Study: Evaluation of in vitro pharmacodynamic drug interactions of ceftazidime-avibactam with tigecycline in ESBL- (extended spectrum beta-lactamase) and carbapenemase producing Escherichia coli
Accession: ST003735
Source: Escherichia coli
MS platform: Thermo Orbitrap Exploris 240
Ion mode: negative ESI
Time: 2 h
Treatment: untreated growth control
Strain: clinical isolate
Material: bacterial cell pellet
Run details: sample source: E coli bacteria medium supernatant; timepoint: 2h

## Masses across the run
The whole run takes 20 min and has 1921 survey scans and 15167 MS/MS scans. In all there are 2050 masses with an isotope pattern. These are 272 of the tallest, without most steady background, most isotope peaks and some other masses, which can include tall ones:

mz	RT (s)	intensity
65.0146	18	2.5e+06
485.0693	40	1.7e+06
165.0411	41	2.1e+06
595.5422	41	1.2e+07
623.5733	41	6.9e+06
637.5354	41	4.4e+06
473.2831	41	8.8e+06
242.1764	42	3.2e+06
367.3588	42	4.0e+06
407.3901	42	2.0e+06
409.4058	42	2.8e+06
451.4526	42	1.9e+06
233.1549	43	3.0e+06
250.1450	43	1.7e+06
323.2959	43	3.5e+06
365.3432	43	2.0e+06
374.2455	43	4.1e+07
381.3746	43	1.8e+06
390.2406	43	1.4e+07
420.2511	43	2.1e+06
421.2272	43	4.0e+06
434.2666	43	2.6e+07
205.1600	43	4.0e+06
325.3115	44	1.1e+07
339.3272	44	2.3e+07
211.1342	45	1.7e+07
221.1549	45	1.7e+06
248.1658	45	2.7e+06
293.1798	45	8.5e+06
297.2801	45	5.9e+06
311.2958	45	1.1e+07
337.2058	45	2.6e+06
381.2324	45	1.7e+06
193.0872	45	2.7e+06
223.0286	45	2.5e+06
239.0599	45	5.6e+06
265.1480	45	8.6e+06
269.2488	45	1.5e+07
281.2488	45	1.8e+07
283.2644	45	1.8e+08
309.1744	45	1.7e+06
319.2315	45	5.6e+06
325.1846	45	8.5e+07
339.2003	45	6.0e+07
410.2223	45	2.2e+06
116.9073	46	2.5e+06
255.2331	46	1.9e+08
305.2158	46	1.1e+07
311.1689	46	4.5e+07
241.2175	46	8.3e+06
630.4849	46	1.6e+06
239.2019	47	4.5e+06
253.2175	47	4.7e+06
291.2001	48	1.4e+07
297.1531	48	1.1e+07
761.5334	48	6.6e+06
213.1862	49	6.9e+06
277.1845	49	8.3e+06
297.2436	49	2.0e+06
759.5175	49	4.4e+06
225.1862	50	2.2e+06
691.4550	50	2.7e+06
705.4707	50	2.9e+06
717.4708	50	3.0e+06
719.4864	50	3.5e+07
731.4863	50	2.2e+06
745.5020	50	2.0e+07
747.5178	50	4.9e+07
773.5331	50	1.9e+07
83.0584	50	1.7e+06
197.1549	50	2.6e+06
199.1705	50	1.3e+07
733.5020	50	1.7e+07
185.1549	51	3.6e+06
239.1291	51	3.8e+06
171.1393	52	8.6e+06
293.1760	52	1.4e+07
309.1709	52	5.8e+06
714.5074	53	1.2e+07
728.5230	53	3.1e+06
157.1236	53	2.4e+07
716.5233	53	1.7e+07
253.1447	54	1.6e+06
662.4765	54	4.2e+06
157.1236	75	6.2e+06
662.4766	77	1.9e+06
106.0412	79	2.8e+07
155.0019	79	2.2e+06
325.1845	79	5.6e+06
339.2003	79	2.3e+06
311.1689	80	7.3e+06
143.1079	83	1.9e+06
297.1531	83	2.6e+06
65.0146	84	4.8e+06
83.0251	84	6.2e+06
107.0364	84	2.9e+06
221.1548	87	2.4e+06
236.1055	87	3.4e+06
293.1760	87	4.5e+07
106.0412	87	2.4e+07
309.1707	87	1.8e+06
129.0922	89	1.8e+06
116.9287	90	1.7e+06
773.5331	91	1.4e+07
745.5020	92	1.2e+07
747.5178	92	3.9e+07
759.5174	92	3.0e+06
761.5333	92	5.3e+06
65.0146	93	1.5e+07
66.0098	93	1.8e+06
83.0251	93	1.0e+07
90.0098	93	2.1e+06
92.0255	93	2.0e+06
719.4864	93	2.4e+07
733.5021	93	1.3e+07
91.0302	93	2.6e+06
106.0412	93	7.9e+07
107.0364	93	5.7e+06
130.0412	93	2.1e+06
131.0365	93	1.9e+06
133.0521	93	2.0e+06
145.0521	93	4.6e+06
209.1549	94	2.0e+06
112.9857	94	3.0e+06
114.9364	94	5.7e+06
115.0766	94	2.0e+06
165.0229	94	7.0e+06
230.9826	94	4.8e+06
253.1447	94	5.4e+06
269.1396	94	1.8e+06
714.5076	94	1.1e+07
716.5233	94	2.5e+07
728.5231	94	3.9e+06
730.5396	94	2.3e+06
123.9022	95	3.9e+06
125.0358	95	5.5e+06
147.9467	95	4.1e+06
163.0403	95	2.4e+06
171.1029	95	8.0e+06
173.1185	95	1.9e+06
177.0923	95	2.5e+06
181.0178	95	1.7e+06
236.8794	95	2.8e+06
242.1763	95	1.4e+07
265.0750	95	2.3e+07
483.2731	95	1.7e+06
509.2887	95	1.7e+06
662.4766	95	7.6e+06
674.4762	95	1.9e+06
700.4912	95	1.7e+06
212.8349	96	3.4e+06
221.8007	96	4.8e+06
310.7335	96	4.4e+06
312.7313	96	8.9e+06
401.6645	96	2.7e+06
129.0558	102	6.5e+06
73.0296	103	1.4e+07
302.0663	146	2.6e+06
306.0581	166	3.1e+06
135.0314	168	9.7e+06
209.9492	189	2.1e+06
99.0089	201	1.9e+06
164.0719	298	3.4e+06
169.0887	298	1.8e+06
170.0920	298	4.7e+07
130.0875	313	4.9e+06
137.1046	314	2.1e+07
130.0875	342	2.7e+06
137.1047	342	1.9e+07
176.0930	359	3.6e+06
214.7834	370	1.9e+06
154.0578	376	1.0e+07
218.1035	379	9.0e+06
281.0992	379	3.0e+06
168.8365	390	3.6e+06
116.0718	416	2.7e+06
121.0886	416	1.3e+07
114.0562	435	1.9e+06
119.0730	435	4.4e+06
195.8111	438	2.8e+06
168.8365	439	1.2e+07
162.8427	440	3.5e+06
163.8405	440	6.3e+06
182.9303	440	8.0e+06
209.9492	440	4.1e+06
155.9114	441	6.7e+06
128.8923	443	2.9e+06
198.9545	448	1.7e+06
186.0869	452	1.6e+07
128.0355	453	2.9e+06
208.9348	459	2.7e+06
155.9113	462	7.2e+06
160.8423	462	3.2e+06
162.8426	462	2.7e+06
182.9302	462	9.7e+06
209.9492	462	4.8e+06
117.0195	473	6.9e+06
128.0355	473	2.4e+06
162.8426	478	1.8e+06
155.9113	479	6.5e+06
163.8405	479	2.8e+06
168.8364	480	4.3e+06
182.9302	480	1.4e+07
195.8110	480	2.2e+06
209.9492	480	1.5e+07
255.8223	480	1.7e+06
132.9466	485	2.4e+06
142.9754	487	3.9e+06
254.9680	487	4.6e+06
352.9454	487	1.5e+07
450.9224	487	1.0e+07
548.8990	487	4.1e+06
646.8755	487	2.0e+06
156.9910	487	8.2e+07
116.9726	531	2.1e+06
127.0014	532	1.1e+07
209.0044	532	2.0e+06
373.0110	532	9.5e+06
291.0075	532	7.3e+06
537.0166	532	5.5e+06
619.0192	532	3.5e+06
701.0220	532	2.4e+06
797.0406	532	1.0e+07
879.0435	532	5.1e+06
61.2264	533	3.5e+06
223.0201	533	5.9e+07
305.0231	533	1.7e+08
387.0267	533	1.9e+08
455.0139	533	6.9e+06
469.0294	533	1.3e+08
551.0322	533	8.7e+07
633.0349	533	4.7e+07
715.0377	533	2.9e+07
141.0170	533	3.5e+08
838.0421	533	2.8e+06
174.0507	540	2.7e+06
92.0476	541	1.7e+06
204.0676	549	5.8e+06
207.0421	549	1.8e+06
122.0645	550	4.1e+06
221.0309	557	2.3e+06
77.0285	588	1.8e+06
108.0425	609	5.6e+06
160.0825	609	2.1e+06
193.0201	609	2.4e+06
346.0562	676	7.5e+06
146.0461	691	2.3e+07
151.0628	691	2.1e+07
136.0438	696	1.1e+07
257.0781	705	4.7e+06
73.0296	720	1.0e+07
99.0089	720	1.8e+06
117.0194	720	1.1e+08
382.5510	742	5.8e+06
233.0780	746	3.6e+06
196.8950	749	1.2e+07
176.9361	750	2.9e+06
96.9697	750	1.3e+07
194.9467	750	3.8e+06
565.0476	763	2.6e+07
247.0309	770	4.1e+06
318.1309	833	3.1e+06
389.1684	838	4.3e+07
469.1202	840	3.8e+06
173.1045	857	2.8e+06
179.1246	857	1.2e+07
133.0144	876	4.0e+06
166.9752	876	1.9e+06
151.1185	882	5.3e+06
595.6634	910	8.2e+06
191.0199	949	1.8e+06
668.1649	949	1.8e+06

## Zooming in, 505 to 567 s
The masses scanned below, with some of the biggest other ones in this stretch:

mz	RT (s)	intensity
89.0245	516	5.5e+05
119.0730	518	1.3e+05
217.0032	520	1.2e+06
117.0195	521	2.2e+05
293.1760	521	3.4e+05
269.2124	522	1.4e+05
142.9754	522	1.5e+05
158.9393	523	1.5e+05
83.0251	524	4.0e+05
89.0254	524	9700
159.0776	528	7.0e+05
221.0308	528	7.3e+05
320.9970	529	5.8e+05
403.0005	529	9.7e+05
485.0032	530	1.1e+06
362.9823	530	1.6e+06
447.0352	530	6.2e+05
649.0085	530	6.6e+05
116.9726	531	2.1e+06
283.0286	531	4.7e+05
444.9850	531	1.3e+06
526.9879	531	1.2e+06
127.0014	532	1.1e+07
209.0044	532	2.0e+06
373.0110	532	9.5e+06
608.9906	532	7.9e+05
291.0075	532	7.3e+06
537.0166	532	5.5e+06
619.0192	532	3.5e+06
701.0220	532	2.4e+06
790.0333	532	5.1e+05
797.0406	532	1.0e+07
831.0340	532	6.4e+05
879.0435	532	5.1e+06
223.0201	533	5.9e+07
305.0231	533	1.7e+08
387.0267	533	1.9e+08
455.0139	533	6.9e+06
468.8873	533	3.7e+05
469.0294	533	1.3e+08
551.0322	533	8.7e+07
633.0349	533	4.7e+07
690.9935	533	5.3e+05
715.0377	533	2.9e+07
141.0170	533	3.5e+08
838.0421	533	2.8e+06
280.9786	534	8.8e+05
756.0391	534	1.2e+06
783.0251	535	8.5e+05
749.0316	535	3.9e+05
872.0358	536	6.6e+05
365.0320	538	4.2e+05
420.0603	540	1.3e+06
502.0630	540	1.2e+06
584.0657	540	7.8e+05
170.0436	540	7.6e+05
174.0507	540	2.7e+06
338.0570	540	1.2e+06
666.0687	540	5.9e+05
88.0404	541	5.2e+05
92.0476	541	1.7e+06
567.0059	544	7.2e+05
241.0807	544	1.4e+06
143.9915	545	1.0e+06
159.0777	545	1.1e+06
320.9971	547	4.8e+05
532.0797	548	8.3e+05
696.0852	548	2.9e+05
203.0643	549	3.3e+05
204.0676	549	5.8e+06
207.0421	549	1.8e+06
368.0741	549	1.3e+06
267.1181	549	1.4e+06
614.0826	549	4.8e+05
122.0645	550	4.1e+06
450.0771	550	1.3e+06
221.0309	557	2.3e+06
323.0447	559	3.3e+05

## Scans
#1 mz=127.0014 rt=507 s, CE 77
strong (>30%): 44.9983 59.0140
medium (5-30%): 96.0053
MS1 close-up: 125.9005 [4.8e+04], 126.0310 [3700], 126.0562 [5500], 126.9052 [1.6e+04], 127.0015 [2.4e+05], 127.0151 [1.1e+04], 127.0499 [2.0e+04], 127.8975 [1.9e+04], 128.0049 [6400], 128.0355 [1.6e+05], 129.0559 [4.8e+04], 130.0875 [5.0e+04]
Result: Reads as salt cluster ion (C3H4O4Na-). A better scan would help confirm this. (p = 0.95)

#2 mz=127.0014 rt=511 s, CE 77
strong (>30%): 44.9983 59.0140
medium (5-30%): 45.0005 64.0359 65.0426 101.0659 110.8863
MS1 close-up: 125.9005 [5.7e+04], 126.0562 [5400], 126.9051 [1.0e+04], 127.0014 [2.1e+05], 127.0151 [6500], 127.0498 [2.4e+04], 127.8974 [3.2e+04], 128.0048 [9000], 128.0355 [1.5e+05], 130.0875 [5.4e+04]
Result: Reads as salt cluster ion (C3H4O4Na-). (p = 0.97)

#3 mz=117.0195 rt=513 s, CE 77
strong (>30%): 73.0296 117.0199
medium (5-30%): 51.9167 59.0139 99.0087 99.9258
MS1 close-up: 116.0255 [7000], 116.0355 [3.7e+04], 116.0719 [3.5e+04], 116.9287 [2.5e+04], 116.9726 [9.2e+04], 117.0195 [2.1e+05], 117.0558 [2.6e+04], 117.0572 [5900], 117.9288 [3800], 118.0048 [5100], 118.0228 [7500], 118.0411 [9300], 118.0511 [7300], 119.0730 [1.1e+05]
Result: The ion is C4H5O4-. (p = 1.00).
Annotated peaks: 59.0139 = C2H3O2- (C2H2O2 lost) | 73.0296 = C3H5O2- (CO2 lost) | 99.0087 = C4H3O3- (H2O lost) | 117.0199 = precursor

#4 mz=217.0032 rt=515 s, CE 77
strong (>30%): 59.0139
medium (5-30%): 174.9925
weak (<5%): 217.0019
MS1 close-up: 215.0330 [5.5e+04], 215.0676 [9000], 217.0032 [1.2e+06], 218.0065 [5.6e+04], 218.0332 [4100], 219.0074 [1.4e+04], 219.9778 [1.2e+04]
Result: Mass differences fit C2H2O to 174.9925. Formula candidates: C4H11O6P2- 0.35. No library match.

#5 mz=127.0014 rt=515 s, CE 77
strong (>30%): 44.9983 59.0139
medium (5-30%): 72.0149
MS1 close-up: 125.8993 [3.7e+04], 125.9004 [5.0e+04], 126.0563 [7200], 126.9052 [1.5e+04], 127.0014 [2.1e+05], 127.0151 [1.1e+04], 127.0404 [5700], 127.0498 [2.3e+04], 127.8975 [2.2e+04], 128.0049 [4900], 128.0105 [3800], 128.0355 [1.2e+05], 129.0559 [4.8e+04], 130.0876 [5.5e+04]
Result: Reads as salt cluster ion (C3H4O4Na-). A better scan would help confirm this. (p = 0.95)

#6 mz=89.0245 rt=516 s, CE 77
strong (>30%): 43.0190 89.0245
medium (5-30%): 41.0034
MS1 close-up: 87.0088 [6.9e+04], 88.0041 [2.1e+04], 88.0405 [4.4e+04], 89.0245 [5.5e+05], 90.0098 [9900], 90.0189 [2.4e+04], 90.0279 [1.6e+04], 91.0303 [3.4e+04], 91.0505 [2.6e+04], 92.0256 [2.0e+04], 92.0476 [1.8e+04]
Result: The ion is C3H5O3-. (p = 1.00).
Annotated peaks: 41.0034 = C2HO- (CH4O2 lost) | 43.0190 = C2H3O- (CH2O2 lost) | 89.0245 = precursor

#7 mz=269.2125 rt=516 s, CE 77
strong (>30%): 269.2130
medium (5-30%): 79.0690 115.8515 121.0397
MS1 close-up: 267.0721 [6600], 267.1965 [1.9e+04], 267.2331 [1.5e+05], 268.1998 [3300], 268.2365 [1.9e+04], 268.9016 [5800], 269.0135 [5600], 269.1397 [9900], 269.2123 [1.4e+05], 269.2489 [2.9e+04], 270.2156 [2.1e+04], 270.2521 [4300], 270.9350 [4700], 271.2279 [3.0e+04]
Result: Tentative composition C16H29O3-.

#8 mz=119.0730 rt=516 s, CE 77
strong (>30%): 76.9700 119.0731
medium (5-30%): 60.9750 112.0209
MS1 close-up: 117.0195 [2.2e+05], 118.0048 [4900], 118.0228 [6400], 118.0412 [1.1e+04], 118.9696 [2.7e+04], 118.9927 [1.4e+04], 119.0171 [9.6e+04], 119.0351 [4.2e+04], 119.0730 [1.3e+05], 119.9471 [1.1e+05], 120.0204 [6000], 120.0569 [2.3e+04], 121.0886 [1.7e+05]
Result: Likely inorganic or metal-containing ion. A better scan would help confirm this. (p = 0.78) The spectrum may be mixed.

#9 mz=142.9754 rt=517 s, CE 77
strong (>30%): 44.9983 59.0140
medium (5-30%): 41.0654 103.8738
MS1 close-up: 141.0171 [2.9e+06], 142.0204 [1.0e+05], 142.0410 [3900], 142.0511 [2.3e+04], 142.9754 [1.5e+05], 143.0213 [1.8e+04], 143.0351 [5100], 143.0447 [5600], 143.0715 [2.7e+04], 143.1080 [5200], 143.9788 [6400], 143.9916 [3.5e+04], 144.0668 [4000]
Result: Reads as salt cluster ion (C3H4O4K-). A better scan would help confirm this. (p = 0.95)

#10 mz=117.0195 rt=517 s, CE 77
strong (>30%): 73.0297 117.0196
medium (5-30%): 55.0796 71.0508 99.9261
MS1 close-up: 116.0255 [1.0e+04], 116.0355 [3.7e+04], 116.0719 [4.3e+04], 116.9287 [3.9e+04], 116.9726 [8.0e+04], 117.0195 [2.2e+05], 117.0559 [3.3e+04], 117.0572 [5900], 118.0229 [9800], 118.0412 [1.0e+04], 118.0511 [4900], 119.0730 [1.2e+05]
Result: Ion C4H5O4-, likely [M-H]- of C4H6O4; structure open. (p = 0.99).
Structure candidates for C4H6O4 [M-H]-, most likely first: Succinic acid, O=C(O)CCC(=O)O: 22% | Methylmalonic acid, CC(C(=O)O)C(=O)O: 3% | other: 75%
Annotated peaks: 73.0297 = C3H5O2- (CO2 lost) | 117.0196 = precursor

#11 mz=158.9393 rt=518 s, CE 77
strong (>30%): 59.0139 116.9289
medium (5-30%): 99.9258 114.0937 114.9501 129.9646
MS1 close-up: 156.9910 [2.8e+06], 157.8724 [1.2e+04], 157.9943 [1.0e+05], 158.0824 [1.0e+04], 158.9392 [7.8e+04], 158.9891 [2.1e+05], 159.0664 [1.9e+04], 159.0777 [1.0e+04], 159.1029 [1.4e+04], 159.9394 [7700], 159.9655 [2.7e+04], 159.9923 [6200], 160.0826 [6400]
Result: Likely inorganic or metal-containing ion. A better scan would help confirm this. (p = 0.78) The spectrum may be mixed.

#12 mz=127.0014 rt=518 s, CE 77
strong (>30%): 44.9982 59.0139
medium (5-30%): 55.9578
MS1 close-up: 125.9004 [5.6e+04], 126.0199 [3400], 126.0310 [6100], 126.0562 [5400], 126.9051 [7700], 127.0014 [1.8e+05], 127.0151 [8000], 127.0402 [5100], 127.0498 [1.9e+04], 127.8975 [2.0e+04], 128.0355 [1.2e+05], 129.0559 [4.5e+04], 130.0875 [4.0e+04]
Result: Reads as salt cluster ion (C3H4O4Na-). A better scan would help confirm this. (p = 0.95)

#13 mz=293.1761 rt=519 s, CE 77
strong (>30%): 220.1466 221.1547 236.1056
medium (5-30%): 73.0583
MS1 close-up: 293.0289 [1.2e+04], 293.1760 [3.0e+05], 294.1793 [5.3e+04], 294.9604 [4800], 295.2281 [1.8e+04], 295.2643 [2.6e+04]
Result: Ion C17H25O4-, likely [M-H]- of C17H26O4; structure open. (p = 0.97).
Structure candidates for C17H26O4 [M-H]-, most likely first: CC(C)(C)C1=CC(O)(CCC(=O)O)C=C(C(C)(C)C)C1=O: 36% | CCOC(=O)C1=CC(O)(C(C)(C)C)C(=O)C(C(C)(C)C)=C1: 4% | (3,5-ditert-butyl-4-hydroxyphenyl) 3-hydroxypropanoate, CC(C)(C)c1cc(OC(=O)CCO)cc(C(C)(C)C)c1O: 4% | other: 56%
Annotated peaks: 220.1466 = C14H20O2-• | 221.1547 = C14H21O2- (C3H4O2 lost) | 236.1056 = C13H16O4-•

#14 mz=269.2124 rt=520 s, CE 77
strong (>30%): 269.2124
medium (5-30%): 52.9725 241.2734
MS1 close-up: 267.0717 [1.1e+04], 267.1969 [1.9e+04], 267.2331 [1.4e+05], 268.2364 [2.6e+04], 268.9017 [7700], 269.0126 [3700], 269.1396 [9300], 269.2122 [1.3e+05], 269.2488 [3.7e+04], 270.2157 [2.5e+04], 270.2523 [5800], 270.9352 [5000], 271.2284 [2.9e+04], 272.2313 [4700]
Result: Tentative composition C16H29O3-. A better scan would help confirm this.

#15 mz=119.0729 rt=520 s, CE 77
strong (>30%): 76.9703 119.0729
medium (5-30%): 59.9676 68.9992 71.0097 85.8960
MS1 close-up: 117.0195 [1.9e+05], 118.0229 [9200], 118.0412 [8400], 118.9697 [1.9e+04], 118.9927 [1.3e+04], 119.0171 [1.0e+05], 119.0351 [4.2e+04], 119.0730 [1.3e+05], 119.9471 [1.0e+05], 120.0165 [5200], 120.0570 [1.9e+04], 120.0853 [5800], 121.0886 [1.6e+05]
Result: Likely inorganic or metal-containing ion. A better scan would help confirm this. (p = 0.78) The spectrum may be mixed.

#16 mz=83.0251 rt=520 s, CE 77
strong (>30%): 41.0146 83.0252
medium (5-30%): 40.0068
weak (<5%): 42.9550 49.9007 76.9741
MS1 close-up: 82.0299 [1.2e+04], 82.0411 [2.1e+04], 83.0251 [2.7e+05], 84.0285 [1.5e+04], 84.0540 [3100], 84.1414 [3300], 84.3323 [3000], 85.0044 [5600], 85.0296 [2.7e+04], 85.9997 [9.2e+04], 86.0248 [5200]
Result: The ion is C3H3N2O-. (p = 1.00)

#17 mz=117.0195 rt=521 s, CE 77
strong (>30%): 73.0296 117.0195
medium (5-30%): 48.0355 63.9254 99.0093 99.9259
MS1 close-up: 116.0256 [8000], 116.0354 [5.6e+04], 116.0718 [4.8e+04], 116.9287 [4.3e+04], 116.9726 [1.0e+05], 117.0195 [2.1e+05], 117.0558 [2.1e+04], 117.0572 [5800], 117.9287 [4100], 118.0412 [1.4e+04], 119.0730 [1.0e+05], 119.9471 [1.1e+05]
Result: Ion C4H5O4-, likely [M-H]- of C4H6O4; structure open. (p = 0.96).
Structure candidates for C4H6O4 [M-H]-, most likely first: Succinic acid, O=C(O)CCC(=O)O: 37% | other: 63%
Annotated peaks: 73.0296 = C3H5O2- (CO2 lost) | 99.0093 = C4H3O3- (H2O lost) | 117.0195 = precursor

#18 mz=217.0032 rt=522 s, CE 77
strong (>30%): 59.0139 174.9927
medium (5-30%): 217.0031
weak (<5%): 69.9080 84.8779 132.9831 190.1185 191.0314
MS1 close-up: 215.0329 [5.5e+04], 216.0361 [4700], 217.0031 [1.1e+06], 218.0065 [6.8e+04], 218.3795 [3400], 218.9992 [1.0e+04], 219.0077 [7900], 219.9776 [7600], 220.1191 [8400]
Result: Mass differences fit C2H2O to 174.9927. Formula candidates: C4H11O6P2- 0.46; C5H5N4O4S- 0.16. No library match.

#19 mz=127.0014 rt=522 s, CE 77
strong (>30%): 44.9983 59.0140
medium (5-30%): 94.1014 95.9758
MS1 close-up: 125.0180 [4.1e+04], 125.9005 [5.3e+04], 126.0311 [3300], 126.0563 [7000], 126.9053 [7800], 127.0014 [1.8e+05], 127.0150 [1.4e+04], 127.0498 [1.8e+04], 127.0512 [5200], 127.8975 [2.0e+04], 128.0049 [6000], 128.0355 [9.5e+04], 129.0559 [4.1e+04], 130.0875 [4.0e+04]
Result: Reads as salt cluster ion (C3H4O4Na-). (p = 0.97)

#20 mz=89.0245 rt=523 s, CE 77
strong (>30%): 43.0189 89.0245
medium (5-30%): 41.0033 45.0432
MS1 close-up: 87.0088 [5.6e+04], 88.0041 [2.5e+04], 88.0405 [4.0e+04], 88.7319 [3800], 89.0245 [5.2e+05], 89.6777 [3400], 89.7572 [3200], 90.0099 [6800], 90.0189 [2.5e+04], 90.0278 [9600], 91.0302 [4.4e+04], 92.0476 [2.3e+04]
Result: The ion is C3H5O3-. (p = 1.00).
Annotated peaks: 41.0033 = C2HO- (CH4O2 lost) | 43.0189 = C2H3O- (CH2O2 lost) | 89.0245 = precursor

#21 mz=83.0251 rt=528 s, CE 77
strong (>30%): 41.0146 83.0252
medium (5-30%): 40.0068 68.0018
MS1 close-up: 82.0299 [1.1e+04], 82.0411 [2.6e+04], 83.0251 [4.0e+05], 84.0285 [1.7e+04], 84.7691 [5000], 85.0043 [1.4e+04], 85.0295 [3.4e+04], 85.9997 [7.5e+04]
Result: Ion C3H3N2O-, likely [M-H]- of C3H4N2O; structure open. (p = 0.99).
Structure candidates for C3H4N2O [M-H]-, most likely first: N-cyanoacetamide, CC(=O)NC#N: 43% | other: 57%
Annotated peaks: 68.0018 = C2N2O-• | 83.0252 = precursor

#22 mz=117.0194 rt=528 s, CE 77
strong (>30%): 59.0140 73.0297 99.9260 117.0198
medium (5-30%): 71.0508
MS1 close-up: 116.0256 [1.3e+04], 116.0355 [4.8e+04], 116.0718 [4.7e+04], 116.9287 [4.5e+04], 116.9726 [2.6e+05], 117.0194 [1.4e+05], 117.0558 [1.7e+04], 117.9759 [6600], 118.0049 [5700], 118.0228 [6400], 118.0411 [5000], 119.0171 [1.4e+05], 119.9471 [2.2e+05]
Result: The ion is C4H5O4-. (p = 1.00).
Annotated peaks: 59.0140 = C2H3O2- (C2H2O2 lost) | 73.0297 = C3H5O2- (CO2 lost) | 117.0198 = precursor

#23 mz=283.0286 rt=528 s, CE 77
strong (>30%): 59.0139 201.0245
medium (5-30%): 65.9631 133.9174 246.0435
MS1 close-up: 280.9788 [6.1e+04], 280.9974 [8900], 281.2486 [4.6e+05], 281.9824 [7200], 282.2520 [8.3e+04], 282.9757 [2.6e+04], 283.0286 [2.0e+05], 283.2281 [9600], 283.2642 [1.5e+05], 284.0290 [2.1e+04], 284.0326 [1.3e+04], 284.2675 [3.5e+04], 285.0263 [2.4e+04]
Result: Formula candidates: C12H9ClFN2O3- 0.21. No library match.

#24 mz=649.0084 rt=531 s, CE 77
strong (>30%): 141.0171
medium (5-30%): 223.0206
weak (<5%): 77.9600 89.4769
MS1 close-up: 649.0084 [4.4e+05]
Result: Reads as salt cluster ion (C14H24O18PNa6-). A better scan would help confirm this. (p = 0.76)

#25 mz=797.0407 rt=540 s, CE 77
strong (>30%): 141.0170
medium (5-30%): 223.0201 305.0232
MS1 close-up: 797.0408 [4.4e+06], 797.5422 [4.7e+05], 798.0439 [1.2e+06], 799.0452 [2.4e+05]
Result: Reads as salt cluster ion (C20H30O20Na9-). (p = 0.82)

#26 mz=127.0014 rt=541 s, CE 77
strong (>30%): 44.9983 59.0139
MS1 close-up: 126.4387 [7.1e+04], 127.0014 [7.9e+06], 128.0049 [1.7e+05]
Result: Reads as salt cluster ion (C3H4O4Na-). (p = 0.97)

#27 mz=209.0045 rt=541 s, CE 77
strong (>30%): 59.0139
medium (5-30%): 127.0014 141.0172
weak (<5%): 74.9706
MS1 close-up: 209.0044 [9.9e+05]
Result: Reads as salt cluster ion (C5H7O6Na2-). (p = 0.97)

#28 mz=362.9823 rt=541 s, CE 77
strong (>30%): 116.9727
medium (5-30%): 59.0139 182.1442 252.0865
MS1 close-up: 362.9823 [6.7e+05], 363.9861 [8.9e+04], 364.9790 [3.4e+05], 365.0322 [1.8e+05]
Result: Reads as salt cluster ion (C8H12O8ClNa4-). A better scan would help confirm this. (p = 0.87)

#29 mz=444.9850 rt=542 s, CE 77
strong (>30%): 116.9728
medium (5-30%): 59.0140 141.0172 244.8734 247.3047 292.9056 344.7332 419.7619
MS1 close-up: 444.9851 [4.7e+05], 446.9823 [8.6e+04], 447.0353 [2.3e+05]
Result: Likely inorganic or metal-containing ion. A better scan would help confirm this. (p = 0.78)

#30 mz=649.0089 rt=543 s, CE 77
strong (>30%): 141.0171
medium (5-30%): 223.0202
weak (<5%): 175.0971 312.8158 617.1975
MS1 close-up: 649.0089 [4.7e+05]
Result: Reads as salt cluster ion (C14H24O18PNa6-). A better scan would help confirm this. (p = 0.76)

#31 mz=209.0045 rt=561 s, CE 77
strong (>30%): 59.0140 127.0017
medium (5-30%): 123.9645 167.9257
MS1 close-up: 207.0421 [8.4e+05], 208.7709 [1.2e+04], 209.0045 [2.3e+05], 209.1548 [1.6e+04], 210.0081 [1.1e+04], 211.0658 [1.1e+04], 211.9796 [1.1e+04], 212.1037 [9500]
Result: Reads as salt cluster ion (C5H7O6Na2-). A better scan would help confirm this. (p = 0.94)

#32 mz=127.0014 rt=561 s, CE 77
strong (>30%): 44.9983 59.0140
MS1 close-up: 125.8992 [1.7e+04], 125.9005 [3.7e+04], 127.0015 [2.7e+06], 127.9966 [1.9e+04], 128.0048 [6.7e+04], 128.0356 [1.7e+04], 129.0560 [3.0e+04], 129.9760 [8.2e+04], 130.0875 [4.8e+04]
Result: Reads as salt cluster ion (C3H4O4Na-). A better scan would help confirm this. (p = 0.95)

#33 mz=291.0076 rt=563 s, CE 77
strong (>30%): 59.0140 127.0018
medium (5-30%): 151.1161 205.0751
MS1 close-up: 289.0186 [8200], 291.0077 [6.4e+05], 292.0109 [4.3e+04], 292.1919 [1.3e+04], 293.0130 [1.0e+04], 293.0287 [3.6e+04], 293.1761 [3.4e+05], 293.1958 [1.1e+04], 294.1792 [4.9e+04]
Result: The ion is C7H14Cl2N2O4P-.

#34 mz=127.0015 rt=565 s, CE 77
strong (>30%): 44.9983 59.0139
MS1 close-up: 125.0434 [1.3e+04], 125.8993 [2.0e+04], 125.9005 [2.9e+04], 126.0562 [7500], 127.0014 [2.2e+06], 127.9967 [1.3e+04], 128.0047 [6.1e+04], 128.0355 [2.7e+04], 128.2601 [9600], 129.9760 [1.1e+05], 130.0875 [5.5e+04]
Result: Reads as salt cluster ion (C3H4O4Na-). A better scan would help confirm this. (p = 0.95)

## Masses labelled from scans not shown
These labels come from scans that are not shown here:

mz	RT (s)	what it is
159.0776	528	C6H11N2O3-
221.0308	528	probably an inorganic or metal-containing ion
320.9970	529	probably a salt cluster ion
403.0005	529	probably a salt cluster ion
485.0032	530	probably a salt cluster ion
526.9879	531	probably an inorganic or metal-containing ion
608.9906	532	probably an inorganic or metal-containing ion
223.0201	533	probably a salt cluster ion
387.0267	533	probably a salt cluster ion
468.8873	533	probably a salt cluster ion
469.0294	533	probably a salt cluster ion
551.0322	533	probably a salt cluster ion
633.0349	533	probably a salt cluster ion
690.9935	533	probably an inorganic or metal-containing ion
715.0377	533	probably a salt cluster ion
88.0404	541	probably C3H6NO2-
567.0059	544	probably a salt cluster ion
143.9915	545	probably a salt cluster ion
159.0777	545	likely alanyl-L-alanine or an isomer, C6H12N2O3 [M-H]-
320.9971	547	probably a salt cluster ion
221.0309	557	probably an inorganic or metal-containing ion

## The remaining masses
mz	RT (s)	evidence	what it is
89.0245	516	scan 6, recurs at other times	C3H5O3- (perhaps background, or a peak's tail)
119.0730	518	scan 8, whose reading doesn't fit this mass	unknown
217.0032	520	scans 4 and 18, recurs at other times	unknown (perhaps background, or a peak's tail)
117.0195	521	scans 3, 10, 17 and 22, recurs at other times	probably C4H6O4 [M-H]- (perhaps background, or a peak's tail)
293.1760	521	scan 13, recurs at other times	probably C17H26O4 [M-H]- (perhaps background, or a peak's tail)
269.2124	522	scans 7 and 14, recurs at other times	tentatively C16H29O3- (perhaps background, or a peak's tail)
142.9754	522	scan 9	probably a salt cluster ion
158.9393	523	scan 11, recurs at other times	probably an inorganic or metal-containing ion (perhaps background, or a peak's tail)
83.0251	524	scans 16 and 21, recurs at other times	probably C3H4N2O [M-H]- (perhaps background, or a peak's tail)
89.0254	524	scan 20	C3H5O3-
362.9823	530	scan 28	probably a salt cluster ion
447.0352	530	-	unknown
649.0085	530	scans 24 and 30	probably a salt cluster ion
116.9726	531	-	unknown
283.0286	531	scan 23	unknown
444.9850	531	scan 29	probably an inorganic or metal-containing ion
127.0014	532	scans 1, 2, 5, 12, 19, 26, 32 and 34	probably a salt cluster ion
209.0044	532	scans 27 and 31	probably a salt cluster ion
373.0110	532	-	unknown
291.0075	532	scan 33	probably C7H14Cl2N2O4P-, which with 305.0231 and 280.9786 fits [M+HCOO]- of C6H13Cl2N2O2P
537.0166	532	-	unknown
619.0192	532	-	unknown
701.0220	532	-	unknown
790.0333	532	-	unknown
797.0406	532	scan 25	probably a salt cluster ion
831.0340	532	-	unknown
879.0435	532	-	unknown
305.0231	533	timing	probably [M+CH3COO]- of the molecule that gives 291.0075 (C6H13Cl2N2O2P)
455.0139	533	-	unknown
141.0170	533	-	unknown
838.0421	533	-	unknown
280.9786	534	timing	probably [M+Cl]- of the molecule that gives 291.0075 (C6H13Cl2N2O2P)
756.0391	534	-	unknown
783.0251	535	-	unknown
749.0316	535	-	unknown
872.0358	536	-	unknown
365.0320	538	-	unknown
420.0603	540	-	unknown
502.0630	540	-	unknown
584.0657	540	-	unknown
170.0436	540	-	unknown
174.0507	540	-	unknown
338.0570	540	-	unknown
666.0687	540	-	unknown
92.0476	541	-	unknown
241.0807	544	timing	probably [M-H+CH3COONa]- of the molecule that gives 159.0777 (likely alanyl-L-alanine or an isomer)
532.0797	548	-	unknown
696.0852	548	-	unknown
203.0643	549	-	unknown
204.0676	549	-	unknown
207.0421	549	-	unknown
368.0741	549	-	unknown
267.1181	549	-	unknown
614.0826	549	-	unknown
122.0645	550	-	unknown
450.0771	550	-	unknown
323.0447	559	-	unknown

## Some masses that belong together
- At 532 s, 3 masses probably come from one molecule, C6H13Cl2N2O2P: 291.0075 [M+HCOO]-, 305.0231 [M+CH3COO]- and 280.9786 [M+Cl]-.
- At 545 s, 2 masses probably come from one molecule, likely alanyl-L-alanine or an isomer (C6H12N2O3): 159.0777 [M-H]- and 241.0807 [M-H+CH3COONa]-.